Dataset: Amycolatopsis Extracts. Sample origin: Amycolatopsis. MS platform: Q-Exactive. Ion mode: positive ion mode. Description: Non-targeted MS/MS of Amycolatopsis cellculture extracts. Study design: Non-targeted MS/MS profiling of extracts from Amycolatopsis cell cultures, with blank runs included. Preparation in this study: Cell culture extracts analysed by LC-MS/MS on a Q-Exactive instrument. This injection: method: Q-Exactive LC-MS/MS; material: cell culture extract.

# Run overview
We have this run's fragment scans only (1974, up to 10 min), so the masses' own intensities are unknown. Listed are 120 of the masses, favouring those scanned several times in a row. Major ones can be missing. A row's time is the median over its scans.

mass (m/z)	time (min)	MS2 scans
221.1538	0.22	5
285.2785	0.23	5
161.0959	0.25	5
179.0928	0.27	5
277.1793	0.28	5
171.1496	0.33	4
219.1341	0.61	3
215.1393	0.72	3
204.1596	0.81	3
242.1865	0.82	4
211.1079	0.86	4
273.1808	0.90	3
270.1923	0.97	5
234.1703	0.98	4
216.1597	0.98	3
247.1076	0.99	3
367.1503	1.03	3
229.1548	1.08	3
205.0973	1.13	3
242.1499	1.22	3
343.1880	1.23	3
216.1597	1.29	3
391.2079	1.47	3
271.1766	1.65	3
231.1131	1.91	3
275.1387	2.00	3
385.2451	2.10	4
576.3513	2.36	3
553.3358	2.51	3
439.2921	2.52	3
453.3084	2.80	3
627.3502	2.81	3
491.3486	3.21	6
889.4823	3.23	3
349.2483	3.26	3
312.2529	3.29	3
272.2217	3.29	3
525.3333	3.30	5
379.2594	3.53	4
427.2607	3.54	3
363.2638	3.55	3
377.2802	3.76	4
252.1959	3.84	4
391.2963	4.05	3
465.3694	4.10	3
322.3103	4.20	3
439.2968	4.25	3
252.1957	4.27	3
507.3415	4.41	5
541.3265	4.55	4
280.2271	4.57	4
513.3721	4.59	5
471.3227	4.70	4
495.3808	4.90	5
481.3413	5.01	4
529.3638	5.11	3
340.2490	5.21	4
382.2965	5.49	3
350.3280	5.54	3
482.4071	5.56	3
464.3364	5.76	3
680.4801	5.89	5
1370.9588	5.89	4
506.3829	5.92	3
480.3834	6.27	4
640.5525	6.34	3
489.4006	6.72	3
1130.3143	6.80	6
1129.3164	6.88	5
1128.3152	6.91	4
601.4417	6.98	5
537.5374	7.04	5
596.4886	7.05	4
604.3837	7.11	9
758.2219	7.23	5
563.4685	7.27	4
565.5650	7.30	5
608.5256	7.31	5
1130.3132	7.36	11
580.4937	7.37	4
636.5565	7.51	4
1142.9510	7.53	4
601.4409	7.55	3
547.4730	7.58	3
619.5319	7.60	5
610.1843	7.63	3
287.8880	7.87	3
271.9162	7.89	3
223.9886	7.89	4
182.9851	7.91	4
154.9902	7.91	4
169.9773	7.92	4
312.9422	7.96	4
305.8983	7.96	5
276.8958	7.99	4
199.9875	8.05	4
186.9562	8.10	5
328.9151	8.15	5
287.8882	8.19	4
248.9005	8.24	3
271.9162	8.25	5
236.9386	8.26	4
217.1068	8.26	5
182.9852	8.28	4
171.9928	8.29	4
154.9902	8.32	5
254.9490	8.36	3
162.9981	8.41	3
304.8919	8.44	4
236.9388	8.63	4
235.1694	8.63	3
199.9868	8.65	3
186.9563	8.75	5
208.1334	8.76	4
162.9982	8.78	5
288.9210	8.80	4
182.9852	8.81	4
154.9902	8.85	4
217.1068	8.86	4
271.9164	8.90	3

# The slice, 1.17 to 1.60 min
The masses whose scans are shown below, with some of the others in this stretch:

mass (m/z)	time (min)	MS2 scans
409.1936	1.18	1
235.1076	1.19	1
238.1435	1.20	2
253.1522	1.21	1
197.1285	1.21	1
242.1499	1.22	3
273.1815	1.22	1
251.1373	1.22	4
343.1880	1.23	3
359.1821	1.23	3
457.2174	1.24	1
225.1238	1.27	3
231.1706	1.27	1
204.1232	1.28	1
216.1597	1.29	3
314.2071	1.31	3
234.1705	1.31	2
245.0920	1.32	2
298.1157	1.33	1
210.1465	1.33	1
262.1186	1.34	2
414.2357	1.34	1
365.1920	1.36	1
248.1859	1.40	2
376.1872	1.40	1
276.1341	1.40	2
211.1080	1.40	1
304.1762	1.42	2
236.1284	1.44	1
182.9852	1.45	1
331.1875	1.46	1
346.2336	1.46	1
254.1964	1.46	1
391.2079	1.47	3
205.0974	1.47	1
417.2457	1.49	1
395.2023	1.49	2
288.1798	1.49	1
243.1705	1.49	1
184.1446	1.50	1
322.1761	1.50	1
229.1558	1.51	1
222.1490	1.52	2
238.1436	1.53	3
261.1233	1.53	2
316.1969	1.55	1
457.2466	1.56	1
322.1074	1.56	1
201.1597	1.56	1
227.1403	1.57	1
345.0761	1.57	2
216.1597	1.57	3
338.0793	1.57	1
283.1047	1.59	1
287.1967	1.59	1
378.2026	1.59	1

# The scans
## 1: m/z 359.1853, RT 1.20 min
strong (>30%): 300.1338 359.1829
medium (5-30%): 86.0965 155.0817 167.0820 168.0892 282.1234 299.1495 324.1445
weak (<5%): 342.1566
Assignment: Assigned ions: 300.1338 C16H18N3O3+, 282.1234 C16H16N3O2+. Likely formula C17H22N6O3 ([M+H]+, ion C17H23N6O3+). Confidence 0.98.
Candidates for C17H22N6O3 [M+H]+, with the chance of each:
  NC(N)=NCCCC1NC(=O)C2CC3(O)c4ccccc4NC3N2C1=O (0.49)
  something else (0.51)

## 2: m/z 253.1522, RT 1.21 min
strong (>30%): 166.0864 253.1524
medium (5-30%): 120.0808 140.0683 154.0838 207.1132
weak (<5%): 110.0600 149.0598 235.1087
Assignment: Fragment formulas: 166.0864 C9H12NO2+, 154.0838 C6H13NNaO2+, 120.0808 C8H10N+. Likely formula C11H22N2O3 ([M+Na]+, ion C11H22N2NaO3+). Confidence 0.99. Likely class: Carboxylic acids and derivatives.

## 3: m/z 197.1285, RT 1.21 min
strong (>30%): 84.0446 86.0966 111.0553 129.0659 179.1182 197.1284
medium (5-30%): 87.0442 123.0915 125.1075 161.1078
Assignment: Fragments: 179.1182 C10H15N2O+, 129.0659 C5H9N2O2+, 111.0553 C5H7N2O+, 87.0442 C4H7O2+, 86.0966 C5H12N+, 84.0446 C4H6NO+. Ion formula C10H17N2O2+; adduct and structure open. Confidence 0.98.

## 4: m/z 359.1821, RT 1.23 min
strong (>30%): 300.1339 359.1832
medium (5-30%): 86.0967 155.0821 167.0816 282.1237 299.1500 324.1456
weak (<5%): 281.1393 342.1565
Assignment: Fragments: 324.1456 C17H18N5O2+, 300.1339 C16H18N3O3+, 282.1237 C16H16N3O2+, 167.0816 C8H11N2O2+. Likely formula C17H22N6O3 ([M+H]+, ion C17H23N6O3+). Confidence 0.98.
Candidates for C17H22N6O3 [M+H]+, with the chance of each:
  NC(N)=NCCCC1NC(=O)C2CC3(O)c4ccccc4NC3N2C1=O (0.49)
  something else (0.51)

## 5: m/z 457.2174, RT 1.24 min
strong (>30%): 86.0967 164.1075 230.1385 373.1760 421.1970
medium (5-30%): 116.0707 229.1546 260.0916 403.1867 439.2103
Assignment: Mass differences fit 2 H2O to 421.1970, 3 H2O to 403.1867. Peaks explained: 421.1970 C21H29N2O7+, 373.1760 C20H25N2O5+. Likely formula C21H32N2O9 ([M+H]+, ion C21H33N2O9+). Confidence 0.80. Likely class: Carboxylic acids and derivatives.
Candidates for C21H32N2O9 [M+H]+, with the chance of each:
  CCC(C)C(NC1(CO)OCC(O)C(O)C1O)C(=O)NC(Cc1ccc(O)cc1)C(=O)O (0.09)
  CC(C)CC(NCC(=O)C(O)C(O)C(O)CO)C(=O)NC(Cc1ccc(O)cc1)C(=O)O (in silico) (0.06)
  CCC(C)C(NCC(=O)C(O)C(O)C(O)CO)C(=O)NC(Cc1ccc(O)cc1)C(=O)O (in silico) (0.04)
  CCC(C)C(NCC1(O)OCC(O)C(O)C1O)C(=O)NC(Cc1ccc(O)cc1)C(=O)O (in silico) (0.04)
  something else (0.77)

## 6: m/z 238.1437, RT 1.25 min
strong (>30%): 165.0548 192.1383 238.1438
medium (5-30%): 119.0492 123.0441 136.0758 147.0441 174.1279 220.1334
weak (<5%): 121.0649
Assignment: Fragment formulas: 192.1383 C12H18NO+, 165.0548 C9H9O3+, 123.0441 C7H7O2+. Likely formula C13H19NO3 ([M+H]+, ion C13H20NO3+). Confidence 0.97.
Candidates for C13H19NO3 [M+H]+, with the chance of each:
  2-(butylamino)-3-(4-hydroxyphenyl)propanoic acid, CCCCNC(Cc1ccc(O)cc1)C(=O)O (0.25)
  something else (0.75)

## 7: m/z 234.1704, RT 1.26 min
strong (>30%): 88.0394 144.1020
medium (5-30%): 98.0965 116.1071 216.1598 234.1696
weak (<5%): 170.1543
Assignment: Likely formula C11H23NO4 ([M+H]+, ion C11H24NO4+). Confidence 0.97.
Candidates for C11H23NO4 [M+H]+, with the chance of each:
  CC(C)CC(NCC(O)C(C)(C)O)C(=O)O (in silico) (0.20)
  something else (0.80)

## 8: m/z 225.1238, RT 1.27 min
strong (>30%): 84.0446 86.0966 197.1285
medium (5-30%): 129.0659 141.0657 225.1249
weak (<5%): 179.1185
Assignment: Assigned product ions: 197.1285 C10H17N2O2+, 86.0966 C5H12N+. Ion formula C11H17N2O3+; adduct and structure open. Confidence 1.00.

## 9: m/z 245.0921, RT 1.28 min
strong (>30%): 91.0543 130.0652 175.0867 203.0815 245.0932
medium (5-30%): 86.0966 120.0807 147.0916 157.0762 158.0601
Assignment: Assigned ions: 203.0815 C11H11N2O2+, 175.0867 C10H11N2O+, 130.0652 C9H8N+, 91.0543 C7H7+. Ion formula C13H13N2O3+; adduct and structure open. Confidence 0.99.

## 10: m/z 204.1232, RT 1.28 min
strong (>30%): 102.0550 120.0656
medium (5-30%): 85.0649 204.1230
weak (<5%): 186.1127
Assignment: Peaks explained: 120.0656 C4H10NO3+, 102.0550 C4H8NO2+, 85.0649 C5H9O+. Ion formula C9H18NO4+; adduct and structure open. Confidence 1.00.

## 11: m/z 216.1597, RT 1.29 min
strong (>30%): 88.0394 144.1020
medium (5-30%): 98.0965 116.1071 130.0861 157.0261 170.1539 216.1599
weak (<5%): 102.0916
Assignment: Comes out with scan 7, and together they fit one molecule, C11H23NO4, as [M+H]+ there and [M+H-H2O]+ here. So this ion is probably C11H22NO3+.

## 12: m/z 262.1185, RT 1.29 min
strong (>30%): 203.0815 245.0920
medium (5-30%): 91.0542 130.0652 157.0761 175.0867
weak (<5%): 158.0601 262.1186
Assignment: Fragments: 245.0920 C13H13N2O3+, 203.0815 C11H11N2O2+, 175.0867 C10H11N2O+. Ion formula C13H16N3O3+; adduct and structure open. Confidence 1.00.

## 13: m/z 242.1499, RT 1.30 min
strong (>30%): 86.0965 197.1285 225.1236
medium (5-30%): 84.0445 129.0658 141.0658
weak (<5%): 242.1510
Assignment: Mass differences fit NH3 to 225.1236, CH3NO to 197.1285. Fragments: 225.1236 C11H17N2O3+, 197.1285 C10H17N2O2+. Tentatively CC(C)CC1NC(=O)C(CCC(N)=O)NC1=O or a related isomer (C11H19N3O3, [M+H]+). Confidence 0.64.

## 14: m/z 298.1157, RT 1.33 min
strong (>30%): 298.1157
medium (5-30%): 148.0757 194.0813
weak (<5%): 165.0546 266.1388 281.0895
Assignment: Ion formula C14H17N3NaO3+; adduct and structure open. This ion alone may not settle the call. Confidence 0.98.

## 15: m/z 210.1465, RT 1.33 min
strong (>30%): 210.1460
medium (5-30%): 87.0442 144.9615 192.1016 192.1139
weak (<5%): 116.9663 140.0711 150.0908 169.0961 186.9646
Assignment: Low-mass fragments fit 87.0442 C4H7O2+. No formula scored well. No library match.

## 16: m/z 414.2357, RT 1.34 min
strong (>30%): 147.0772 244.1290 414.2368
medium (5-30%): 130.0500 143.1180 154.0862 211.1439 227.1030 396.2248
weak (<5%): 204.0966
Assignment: Fragment formulas: 244.1290 C10H18N3O4+, 147.0772 C5H11N2O3+. Likely formula C18H31N5O6 ([M+H]+, ion C18H32N5O6+). Confidence 0.94.
Candidates for C18H31N5O6 [M+H]+, with the chance of each:
  CCC(C)C(NC(=O)CN)C(=O)N1CCCC1C(=O)NC(CCC(N)=O)C(=O)O (in silico) (0.11)
  CC(C)CC(NC(=O)CN)C(=O)N1CCCC1C(=O)NC(CCC(N)=O)C(=O)O (in silico) (0.05)
  something else (0.84)

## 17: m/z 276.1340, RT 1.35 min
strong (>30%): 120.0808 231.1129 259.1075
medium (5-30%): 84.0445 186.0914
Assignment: Assigned ions: 259.1075 C14H15N2O3+, 231.1129 C13H15N2O2+, 120.0808 C8H10N+. Ion formula C14H18N3O3+; adduct and structure open. Confidence 1.00.

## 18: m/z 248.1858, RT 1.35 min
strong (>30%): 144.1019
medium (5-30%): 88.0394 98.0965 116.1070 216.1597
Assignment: Fragments: 216.1597 C11H22NO3+, 144.1019 C7H14NO2+, 116.1070 C6H14NO+, 98.0965 C6H12N+, 88.0394 C3H6NO2+. Likely formula C12H25NO4 ([M+H]+, ion C12H26NO4+). Confidence 0.97. Likely class: Carboxylic acids and derivatives.

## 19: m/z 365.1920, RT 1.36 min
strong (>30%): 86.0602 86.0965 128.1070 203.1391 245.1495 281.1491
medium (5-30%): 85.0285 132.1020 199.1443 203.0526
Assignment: Assigned ions: 281.1491 C14H21N2O4+, 245.1495 C11H21N2O4+, 203.1391 C9H19N2O3+, 128.1070 C7H14NO+, 86.0965 C5H12N+, 86.0602 C4H8NO+. Likely formula C15H28N2O8 ([M+H]+, ion C15H29N2O8+). Confidence 0.95. Likely class: Carboxylic acids and derivatives.

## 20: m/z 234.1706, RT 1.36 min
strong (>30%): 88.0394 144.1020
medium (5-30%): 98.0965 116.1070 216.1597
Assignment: Fragments: 216.1597 C11H22NO3+, 144.1020 C7H14NO2+, 116.1070 C6H14NO+, 88.0394 C3H6NO2+. Likely formula C11H23NO4 ([M+H]+, ion C11H24NO4+). Confidence 0.97.
Candidates for C11H23NO4 [M+H]+, with the chance of each:
  CC(C)CC(NCC(O)C(C)(C)O)C(=O)O (in silico) (0.20)
  something else (0.80)

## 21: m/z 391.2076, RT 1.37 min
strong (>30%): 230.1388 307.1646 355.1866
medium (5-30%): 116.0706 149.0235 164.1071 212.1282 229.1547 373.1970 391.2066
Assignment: Likely formula C17H30N2O8 ([M+H]+, ion C17H31N2O8+). Confidence 0.99.
Candidates for C17H30N2O8 [M+H]+, with the chance of each:
  CC(C)CC(NCC(=O)C(O)C(O)C(O)CO)C(=O)N1CCCC1C(=O)O (in silico) (0.15)
  something else (0.85)

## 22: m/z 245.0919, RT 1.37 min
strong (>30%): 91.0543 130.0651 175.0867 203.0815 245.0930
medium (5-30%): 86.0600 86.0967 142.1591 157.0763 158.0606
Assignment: Peaks explained: 203.0815 C11H11N2O2+, 175.0867 C10H11N2O+. Ion formula C13H13N2O3+; adduct and structure open. Confidence 0.99.

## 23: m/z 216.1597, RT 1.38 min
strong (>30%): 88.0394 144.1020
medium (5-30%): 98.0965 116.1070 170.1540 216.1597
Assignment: Elutes with scan 7, and together they fit one molecule, C11H23NO4, as [M+H]+ there and [M+H-H2O]+ here. So this ion is probably C11H22NO3+.

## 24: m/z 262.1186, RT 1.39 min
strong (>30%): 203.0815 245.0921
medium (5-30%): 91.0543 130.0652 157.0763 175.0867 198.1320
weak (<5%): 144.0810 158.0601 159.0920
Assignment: Peaks explained: 245.0921 C13H13N2O3+, 203.0815 C11H11N2O2+, 175.0867 C10H11N2O+, 159.0920 C10H11N2+, 144.0810 C10H10N+, 130.0652 C9H8N+. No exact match. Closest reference: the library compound, O=C(O)CNCc1c[nH]c2ccccc12 ([M+H]+ 205.0972), shifted by +57.0215 (+C2H3NO). Likely C13H15N3O3, observed as [M+H]+. The formula is firmer than the structure.

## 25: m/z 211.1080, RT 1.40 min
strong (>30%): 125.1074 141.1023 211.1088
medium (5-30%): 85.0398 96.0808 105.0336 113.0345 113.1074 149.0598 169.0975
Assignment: Assigned ions: 149.0598 C9H9O2+, 141.1023 C7H13N2O+, 125.1074 C7H13N2+. Ion formula C10H15N2O3+; adduct and structure open. Confidence 0.94.
Candidates for C10H16N2O4 [M+H-H2O]+, with the chance of each:
  CC(C)CC1NC(=O)C(CC(=O)O)NC1=O (0.29)
  something else (0.71)

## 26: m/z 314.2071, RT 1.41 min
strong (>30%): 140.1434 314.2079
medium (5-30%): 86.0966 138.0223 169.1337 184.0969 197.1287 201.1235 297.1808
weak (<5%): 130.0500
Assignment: Assigned ions: 201.1235 C9H17N2O3+, 197.1287 C10H17N2O2+, 184.0969 C9H14NO3+, 169.1337 C9H17N2O+, 140.1434 C9H18N+, 86.0966 C5H12N+. Ion formula probably C15H28N3O4+. Confidence 0.58.

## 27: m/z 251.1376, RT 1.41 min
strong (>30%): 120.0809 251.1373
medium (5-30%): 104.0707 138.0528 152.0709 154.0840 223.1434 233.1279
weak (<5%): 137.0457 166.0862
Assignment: Mass differences fit H2O to 233.1279, CO to 223.1434. Likely formula C11H20N2O3 ([M+Na]+, ion C11H20N2NaO3+). This ion alone may not settle the call. Confidence 0.79.

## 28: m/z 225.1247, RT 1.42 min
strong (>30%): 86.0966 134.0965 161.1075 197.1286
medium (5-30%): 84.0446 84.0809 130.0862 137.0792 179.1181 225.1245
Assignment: Appears at about the same time as scan 13, and the two masses fit one molecule, C11H19N3O3, as [M+H]+ there and [M+H-NH3]+ here. That would make the ion C11H17N2O3+.

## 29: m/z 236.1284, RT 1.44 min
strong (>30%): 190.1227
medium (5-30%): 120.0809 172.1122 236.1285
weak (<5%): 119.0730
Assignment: Peaks explained: 190.1227 C12H16NO+, 172.1122 C12H14N+, 120.0809 C8H10N+. Likely formula C13H17NO3 ([M+H]+, ion C13H18NO3+). Confidence 0.98. Likely class: Carboxylic acids and derivatives.
Candidates for C13H17NO3 [M+H]+, with the chance of each:
  CC(=O)C(C)NC(Cc1ccccc1)C(=O)O (in silico) (0.19)
  something else (0.81)

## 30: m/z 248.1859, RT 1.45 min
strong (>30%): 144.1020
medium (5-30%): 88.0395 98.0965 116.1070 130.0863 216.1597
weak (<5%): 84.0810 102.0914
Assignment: Fragments: 144.1020 C7H14NO2+, 116.1070 C6H14NO+, 98.0965 C6H12N+. Ion formula C12H26NO4+; adduct and structure open. Confidence 0.99.

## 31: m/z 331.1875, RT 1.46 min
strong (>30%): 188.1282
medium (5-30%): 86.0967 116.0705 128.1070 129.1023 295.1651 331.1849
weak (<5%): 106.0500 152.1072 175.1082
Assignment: Ion formula probably C15H27N2O6+. Confidence 0.59.

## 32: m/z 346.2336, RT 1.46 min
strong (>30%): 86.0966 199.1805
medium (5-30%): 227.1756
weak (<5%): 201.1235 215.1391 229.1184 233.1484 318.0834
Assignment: Likely formula C16H31N3O5 ([M+H]+, ion C16H32N3O5+). Confidence 1.00.

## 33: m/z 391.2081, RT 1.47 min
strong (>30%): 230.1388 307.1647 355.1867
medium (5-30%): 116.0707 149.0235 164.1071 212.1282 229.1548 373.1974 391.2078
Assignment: Fragments: 373.1974 C17H29N2O7+, 355.1867 C17H27N2O6+, 307.1647 C16H23N2O4+, 230.1388 C11H20NO4+. Likely formula C17H30N2O8 ([M+H]+, ion C17H31N2O8+). Confidence 0.99. Likely class: Carboxylic acids and derivatives.
Candidates for C17H30N2O8 [M+H]+, with the chance of each:
  CC(C)CC(NCC(=O)C(O)C(O)C(O)CO)C(=O)N1CCCC1C(=O)O (in silico) (0.15)
  something else (0.85)

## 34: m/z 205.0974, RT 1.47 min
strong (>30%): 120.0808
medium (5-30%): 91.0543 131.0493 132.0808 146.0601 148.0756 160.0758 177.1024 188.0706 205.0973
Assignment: Peaks explained: 177.1024 C10H13N2O+, 132.0808 C9H10N+, 120.0808 C8H10N+. Ion formula C11H13N2O2+; adduct and structure open. Confidence 1.00. Likely class: Carboxylic acids and derivatives.
Candidates for C11H12N2O2 [M+H]+, with the chance of each:
  O=C1CNC(=O)C(Cc2ccccc2)N1 (0.25)
  something else (0.75)

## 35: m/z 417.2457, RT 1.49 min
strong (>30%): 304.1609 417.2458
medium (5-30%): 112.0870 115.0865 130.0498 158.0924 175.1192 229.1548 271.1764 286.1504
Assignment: Low-mass fragments fit 158.0924 C6H12N3O2+, 130.0498 C5H8NO3+, 115.0865 C5H11N2O+. Tentative formulas, best first: C17H33N6O6+ 0.39. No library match. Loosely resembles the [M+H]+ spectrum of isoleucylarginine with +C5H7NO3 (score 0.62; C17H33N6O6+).

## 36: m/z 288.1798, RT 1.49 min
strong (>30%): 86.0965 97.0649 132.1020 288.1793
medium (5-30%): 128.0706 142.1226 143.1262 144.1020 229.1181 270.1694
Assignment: Mass differences fit H2O to 270.1694, C6H10O4 to 142.1226. Likely formula C14H25NO5 ([M+H]+, ion C14H26NO5+). Confidence 0.88.
Candidates for C14H25NO5 [M+H]+, with the chance of each:
  CCC(C)C(C(=O)O)N(C(=O)CO)C(=O)C(C)C(C)C (in silico) (0.11)
  something else (0.89)

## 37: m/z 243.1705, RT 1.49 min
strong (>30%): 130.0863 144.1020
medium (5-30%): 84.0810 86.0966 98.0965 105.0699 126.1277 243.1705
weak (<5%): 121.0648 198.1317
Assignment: Fragments: 144.1020 C7H14NO2+, 130.0863 C6H12NO2+, 86.0966 C5H12N+. Likely formula C12H22N2O3 ([M+H]+, ion C12H23N2O3+). Confidence 0.92.

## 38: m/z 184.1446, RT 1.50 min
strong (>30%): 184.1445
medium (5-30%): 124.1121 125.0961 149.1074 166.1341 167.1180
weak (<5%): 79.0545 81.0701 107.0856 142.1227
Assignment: Peaks explained: 167.1180 C9H15N2O+, 124.1121 C8H14N+. Likely formula C9H17N3O ([M+H]+, ion C9H18N3O+). Confidence 0.79.
Candidates for C9H17N3O [M+H]+, with the chance of each:
  2-(6-methyl-5-oxohept-6-enyl)guanidine, C=C(C)C(=O)CCCCN=C(N)N (0.20)
  2-(6-oxooct-7-enyl)guanidine, C=CC(=O)CCCCCN=C(N)N (0.04)
  something else (0.76)

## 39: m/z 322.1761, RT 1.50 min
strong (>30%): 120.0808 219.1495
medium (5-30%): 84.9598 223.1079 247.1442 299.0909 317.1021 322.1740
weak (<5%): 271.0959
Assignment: Mass differences fit C2H5NO2 to 247.1442. Assigned product ions: 247.1442 C14H19N2O2+, 223.1079 C11H15N2O3+, 219.1495 C13H19N2O+, 120.0808 C8H10N+. Likely Val-Phe-Gly, CC(C)C(N)C(=O)NC(Cc1ccccc1)C(=O)NCC(=O)O or a close isomer (C16H23N3O4, [M+H]+). Confidence 0.76.

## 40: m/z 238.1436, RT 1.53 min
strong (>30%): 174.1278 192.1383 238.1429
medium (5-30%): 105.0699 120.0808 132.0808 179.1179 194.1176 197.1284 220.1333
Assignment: Assigned ions: 220.1333 C13H18NO2+, 192.1383 C12H18NO+, 174.1278 C12H16N+, 132.0808 C9H10N+, 120.0808 C8H10N+, 105.0699 C8H9+. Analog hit: a known compound | CC(O)CNC(Cc1ccccc1)C(=O)O | [M+H]+ | delta +14.0157 | +CH2. Ion C13H20NO3+, neutral C13H19NO3. Likely change: one more CH2 (methylated form or homolog). The formula is firmer than the structure.

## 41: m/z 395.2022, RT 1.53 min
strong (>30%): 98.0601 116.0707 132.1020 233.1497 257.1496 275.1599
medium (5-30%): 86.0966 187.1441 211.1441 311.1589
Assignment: Mass differences fit C6H10O5 to 233.1497. Low-mass fragments fit 116.0707 C5H10NO2+, 86.0966 C5H12N+. Tentative formulas, best first: C16H31N2O9+ 0.26. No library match.

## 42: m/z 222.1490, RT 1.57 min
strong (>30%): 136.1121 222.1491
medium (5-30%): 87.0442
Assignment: Peaks explained: 136.1121 C9H14N+, 87.0442 C4H7O2+. Ion formula C13H20NO2+; adduct and structure open. Confidence 0.99.

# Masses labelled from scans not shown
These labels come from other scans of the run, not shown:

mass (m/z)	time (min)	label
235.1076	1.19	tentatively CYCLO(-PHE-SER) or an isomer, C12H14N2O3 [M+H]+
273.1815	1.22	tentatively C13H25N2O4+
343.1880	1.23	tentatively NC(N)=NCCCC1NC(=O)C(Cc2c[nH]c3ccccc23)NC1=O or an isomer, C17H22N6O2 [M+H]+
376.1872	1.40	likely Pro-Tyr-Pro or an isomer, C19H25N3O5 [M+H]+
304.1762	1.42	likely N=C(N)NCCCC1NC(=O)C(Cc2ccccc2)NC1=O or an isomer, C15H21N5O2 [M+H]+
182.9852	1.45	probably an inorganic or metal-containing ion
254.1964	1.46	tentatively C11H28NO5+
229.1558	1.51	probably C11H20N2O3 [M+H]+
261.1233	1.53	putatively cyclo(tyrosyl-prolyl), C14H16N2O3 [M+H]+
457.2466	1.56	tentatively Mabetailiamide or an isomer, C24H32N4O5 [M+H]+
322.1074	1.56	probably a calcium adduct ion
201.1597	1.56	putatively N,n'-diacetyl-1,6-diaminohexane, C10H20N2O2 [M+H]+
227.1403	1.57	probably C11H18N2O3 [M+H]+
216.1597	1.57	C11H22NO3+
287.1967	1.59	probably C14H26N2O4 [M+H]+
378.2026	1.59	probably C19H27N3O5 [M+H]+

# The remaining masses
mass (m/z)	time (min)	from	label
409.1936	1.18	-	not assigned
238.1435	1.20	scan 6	probably C13H19NO3 [M+H]+
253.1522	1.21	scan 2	probably C11H22N2O3 [M+Na]+
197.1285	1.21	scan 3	C10H17N2O2+
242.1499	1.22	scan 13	tentatively CC(C)CC1NC(=O)C(CCC(N)=O)NC1=O or an isomer, C11H19N3O3 [M+H]+
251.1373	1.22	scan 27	probably C11H20N2O3 [M+Na]+
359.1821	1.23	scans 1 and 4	probably C17H22N6O3 [M+H]+
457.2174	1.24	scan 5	probably C21H32N2O9 [M+H]+
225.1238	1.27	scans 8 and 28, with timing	probably [M+H-NH3]+ of the molecule that gives 242.1499 (tentatively CC(C)CC1NC(=O)C(CCC(N)=O)NC1=O or an isomer)
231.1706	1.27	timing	probably [M+H]+ of the molecule that gives 253.1522 (C11H22N2O3)
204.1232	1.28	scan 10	C9H18NO4+
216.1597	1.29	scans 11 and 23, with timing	probably [M+H-H2O]+ of the molecule that gives 234.1705 (C11H23NO4)
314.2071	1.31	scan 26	tentatively C15H28N3O4+
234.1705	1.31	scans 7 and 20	probably C11H23NO4 [M+H]+
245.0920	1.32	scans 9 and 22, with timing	probably [M+H-NH3]+ of the molecule that gives 262.1186 (C13H15N3O3)
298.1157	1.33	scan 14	probably C14H17N3NaO3+
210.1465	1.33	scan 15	not assigned
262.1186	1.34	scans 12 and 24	probably C13H15N3O3 [M+H]+
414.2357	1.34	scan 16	probably C18H31N5O6 [M+H]+
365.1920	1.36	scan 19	probably C15H28N2O8 [M+H]+
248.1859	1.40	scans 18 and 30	probably C12H25NO4 [M+H]+
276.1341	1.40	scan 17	C14H18N3O3+
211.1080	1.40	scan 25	C10H15N2O3+
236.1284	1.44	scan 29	probably C13H17NO3 [M+H]+
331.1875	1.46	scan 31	tentatively C15H27N2O6+
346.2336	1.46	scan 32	probably C16H31N3O5 [M+H]+
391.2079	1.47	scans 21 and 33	probably C17H30N2O8 [M+H]+
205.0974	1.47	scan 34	C11H13N2O2+
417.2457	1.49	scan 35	not assigned
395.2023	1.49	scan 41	not assigned
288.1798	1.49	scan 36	probably C14H25NO5 [M+H]+
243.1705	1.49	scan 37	probably C12H22N2O3 [M+H]+
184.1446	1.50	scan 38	probably C9H17N3O [M+H]+
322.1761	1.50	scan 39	likely Val-Phe-Gly or an isomer, C16H23N3O4 [M+H]+
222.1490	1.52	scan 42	C13H20NO2+
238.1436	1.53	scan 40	probably C13H19NO3 [M+H]+
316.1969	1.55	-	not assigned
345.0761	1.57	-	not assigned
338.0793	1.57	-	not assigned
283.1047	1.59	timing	probably [M+Na]+ of the molecule that gives 261.1233 (putatively cyclo(tyrosyl-prolyl))

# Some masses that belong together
- At 1.21 min, 2 masses probably come from one molecule, C11H22N2O3: 253.1522 [M+Na]+ and 231.1706 [M+H]+.
- At 1.22 min, 2 masses probably come from one molecule, tentatively CC(C)CC1NC(=O)C(CCC(N)=O)NC1=O or an isomer (C11H19N3O3): 242.1499 [M+H]+ and 225.1238 [M+H-NH3]+.
- At 1.31 min, 2 masses probably come from one molecule, C11H23NO4: 234.1705 [M+H]+ and 216.1597 [M+H-H2O]+.
- At 1.34 min, 2 masses probably come from one molecule, C13H15N3O3: 262.1186 [M+H]+ and 245.0920 [M+H-NH3]+.
- At 1.53 min, 2 masses probably come from one molecule, putatively cyclo(tyrosyl-prolyl) (C14H16N2O3): 261.1233 [M+H]+ and 283.1047 [M+Na]+.